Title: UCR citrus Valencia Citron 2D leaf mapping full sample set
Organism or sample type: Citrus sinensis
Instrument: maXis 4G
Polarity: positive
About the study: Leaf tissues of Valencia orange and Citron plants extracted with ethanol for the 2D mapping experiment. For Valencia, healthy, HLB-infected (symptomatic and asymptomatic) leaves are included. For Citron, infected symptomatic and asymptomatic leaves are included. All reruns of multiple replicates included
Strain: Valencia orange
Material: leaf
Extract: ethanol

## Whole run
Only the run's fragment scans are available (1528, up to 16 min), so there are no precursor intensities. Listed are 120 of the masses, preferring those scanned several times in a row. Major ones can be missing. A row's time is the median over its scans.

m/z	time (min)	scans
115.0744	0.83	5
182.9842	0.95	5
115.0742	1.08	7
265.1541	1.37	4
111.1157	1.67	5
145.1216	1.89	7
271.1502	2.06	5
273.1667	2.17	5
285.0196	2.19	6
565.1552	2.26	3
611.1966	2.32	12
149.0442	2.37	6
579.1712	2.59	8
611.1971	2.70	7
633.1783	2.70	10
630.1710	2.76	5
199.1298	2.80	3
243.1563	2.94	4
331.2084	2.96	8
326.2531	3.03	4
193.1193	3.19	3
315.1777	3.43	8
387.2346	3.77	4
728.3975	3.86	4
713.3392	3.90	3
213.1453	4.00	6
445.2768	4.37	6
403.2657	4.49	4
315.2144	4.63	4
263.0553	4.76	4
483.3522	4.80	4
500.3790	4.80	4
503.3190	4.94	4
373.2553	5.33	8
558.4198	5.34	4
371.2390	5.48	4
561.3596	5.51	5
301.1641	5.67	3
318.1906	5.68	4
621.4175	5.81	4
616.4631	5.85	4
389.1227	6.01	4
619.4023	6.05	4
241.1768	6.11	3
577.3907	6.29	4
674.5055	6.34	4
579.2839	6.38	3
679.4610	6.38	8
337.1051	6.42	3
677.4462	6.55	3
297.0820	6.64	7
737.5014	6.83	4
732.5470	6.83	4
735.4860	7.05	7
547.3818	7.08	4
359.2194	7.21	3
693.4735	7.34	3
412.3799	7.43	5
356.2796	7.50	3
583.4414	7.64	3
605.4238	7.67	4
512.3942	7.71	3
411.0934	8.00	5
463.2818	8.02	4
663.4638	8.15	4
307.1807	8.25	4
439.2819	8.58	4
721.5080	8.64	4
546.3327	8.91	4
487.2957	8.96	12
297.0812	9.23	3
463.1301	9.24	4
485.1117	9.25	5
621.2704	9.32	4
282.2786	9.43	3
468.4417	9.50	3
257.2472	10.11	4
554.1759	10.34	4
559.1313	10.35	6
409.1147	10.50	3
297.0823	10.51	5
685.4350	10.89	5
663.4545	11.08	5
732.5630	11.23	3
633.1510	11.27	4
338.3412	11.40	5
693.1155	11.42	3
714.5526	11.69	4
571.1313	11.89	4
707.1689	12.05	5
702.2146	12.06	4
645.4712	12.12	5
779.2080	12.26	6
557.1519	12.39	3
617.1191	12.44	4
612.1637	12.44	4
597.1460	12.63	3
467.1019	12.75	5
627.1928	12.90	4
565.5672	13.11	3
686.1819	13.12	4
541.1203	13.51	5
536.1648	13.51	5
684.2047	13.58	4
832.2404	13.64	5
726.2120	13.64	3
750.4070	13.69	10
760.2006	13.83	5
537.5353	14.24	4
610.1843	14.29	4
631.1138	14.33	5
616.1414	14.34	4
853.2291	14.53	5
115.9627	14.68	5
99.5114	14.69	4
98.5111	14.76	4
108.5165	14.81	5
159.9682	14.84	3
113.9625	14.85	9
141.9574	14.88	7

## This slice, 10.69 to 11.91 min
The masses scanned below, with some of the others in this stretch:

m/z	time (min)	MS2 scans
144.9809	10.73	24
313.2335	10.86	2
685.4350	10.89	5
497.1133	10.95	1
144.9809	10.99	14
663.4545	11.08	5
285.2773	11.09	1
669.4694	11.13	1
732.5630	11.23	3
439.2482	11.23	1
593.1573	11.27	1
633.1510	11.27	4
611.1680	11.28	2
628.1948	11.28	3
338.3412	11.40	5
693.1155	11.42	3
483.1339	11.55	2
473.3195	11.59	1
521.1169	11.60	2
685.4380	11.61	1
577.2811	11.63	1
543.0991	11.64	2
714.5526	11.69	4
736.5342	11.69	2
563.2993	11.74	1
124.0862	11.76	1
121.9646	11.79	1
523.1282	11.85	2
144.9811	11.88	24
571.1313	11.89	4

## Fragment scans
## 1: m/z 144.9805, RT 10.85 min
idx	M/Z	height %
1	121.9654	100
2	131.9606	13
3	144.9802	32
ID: Best ion formula, uncertain: C2H7ClO3P+. This scan alone may not settle the call. Much of the strong signal is not assigned to this ion.

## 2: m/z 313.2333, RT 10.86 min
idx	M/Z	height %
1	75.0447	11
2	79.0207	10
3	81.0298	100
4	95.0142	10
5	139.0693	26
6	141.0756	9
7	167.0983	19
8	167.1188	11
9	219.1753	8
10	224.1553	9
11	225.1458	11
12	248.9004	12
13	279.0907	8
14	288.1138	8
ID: No confident match or formula.

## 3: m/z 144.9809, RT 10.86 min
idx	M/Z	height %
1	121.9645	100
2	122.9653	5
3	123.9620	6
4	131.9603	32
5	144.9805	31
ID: Reads as inorganic or metal-containing ion.

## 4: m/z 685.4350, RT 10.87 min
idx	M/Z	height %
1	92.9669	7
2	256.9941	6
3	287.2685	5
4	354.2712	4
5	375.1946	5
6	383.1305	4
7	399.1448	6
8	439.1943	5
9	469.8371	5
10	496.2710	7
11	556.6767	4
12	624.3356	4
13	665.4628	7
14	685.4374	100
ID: The ion is C42H63NaO4P+. Another ion of the same compound would help confirm this.

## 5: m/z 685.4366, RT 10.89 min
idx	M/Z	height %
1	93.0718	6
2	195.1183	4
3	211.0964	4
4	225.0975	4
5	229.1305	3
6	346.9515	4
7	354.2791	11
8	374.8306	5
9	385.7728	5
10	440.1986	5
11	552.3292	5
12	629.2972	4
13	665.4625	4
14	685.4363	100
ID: The ion is C42H63NaO4P+. Another ion of the same compound would help confirm this.

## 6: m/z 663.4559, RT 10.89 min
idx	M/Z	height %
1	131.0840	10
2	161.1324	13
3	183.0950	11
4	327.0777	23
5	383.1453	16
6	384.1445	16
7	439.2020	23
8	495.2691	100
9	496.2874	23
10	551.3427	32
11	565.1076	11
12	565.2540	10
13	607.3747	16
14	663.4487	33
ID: Best ion formula, uncertain: C42H64O4P+.

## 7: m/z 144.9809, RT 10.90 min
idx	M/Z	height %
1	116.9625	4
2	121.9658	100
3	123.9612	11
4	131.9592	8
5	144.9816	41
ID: Reads as inorganic or metal-containing ion.

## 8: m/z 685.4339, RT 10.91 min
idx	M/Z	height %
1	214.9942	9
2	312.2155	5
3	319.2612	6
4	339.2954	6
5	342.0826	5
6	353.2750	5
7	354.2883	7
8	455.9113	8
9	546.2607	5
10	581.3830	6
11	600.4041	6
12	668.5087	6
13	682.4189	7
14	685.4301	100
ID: The ion is C42H63NaO4P+. Another ion of the same compound would help confirm this.

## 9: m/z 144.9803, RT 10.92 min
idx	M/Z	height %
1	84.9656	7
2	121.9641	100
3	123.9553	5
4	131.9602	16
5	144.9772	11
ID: Best ion formula, uncertain: C2H7ClO3P+. This scan alone may not settle the call. Much of the strong signal is not assigned to this ion.

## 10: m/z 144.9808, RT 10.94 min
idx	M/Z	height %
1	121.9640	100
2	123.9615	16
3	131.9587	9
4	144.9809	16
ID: Best ion formula, uncertain: C2H7ClO3P+. This scan alone may not settle the call. Much of the strong signal is not assigned to this ion.

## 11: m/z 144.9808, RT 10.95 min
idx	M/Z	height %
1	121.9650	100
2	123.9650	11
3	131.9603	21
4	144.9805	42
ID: Reads as inorganic or metal-containing ion.

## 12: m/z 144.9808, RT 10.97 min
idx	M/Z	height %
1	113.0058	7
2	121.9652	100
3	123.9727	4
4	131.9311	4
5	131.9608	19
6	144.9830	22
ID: Reads as inorganic or metal-containing ion.

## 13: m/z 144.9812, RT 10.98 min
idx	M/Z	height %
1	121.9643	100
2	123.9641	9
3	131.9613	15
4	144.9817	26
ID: Reads as inorganic or metal-containing ion.

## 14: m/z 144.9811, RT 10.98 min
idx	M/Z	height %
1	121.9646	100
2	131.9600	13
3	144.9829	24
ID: Reads as inorganic or metal-containing ion.

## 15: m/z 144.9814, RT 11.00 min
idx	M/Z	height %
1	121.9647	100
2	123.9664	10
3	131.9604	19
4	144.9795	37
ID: Reads as inorganic or metal-containing ion.

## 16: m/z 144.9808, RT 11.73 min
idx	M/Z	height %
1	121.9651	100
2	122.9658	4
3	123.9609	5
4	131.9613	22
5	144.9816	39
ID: Reads as inorganic or metal-containing ion.

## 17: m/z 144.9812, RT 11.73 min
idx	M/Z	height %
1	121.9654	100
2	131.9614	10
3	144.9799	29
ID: Reads as inorganic or metal-containing ion.

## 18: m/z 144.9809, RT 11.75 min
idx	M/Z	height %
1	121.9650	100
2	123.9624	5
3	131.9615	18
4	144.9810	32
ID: Reads as inorganic or metal-containing ion.

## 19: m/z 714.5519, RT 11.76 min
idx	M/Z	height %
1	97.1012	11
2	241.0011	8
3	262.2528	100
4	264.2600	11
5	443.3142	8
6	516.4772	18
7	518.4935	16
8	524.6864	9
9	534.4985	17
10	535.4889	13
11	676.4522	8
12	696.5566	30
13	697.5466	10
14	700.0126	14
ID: Probably HexCer 34:2;O3, C40H75NO9, as [M+H]+.
Peak formulas, by exact mass:
97.1012 = C7H13+
262.2528 = C18H32N+
516.4772 = C34H62NO2+
518.4935 = C34H64NO2+
535.4889 = C38H63O+

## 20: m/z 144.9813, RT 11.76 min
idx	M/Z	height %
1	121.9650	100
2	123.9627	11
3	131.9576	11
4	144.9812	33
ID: Best ion formula, uncertain: C2H7ClO3P+. This scan alone may not settle the call. Much of the strong signal is not assigned to this ion.

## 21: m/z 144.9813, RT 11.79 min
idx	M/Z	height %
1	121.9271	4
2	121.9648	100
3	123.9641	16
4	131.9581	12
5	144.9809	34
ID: Reads as inorganic or metal-containing ion.

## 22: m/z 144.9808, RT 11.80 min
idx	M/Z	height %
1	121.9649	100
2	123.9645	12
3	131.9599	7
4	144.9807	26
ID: Reads as inorganic or metal-containing ion.

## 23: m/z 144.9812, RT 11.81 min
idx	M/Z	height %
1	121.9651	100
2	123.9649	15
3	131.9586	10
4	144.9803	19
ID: Reads as inorganic or metal-containing ion.

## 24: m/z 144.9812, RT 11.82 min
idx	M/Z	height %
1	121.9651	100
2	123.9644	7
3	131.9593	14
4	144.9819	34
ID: Reads as inorganic or metal-containing ion.

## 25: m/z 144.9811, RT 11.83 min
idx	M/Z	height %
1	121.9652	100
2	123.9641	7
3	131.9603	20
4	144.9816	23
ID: Reads as inorganic or metal-containing ion.

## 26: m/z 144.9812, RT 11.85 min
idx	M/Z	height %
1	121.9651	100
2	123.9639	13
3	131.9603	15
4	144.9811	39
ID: Reads as inorganic or metal-containing ion.

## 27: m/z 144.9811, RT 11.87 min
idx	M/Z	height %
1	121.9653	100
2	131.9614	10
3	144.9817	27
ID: Best ion formula, uncertain: C2H7ClO3P+. This scan alone may not settle the call. Much of the strong signal is not assigned to this ion.

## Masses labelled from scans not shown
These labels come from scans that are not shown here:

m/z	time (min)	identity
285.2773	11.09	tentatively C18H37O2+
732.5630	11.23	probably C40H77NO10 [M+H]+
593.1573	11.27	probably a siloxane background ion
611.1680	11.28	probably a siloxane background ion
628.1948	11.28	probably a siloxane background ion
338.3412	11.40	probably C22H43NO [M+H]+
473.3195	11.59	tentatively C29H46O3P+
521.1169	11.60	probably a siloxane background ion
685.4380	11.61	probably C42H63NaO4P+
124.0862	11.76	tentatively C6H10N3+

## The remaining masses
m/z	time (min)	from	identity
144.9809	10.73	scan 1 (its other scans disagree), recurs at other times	tentatively C2H7ClO3P+ (the spectrum may be mixed) (perhaps background, or a peak's tail)
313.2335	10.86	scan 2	unknown
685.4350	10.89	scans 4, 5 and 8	probably C42H63NaO4P+
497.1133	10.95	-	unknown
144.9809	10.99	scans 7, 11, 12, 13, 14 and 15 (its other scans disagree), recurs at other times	probably an inorganic or metal-containing ion (perhaps background, or a peak's tail)
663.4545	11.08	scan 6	tentatively C42H64O4P+
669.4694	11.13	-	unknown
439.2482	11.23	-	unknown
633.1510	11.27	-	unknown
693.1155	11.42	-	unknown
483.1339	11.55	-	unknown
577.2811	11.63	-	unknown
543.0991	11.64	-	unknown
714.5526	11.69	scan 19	likely HexCer 34:2;O3, C40H75NO9 [M+H]+
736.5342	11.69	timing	probably [M+Na]+ of the molecule that gives 714.5526 (likely HexCer 34:2;O3)
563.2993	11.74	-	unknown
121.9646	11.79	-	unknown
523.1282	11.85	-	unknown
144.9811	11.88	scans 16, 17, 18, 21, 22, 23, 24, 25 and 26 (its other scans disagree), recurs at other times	probably an inorganic or metal-containing ion (perhaps background, or a peak's tail)
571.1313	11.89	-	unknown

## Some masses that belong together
- At 11.69 min, 2 masses probably come from one molecule, likely HexCer 34:2;O3 (C40H75NO9): 714.5526 [M+H]+ and 736.5342 [M+Na]+.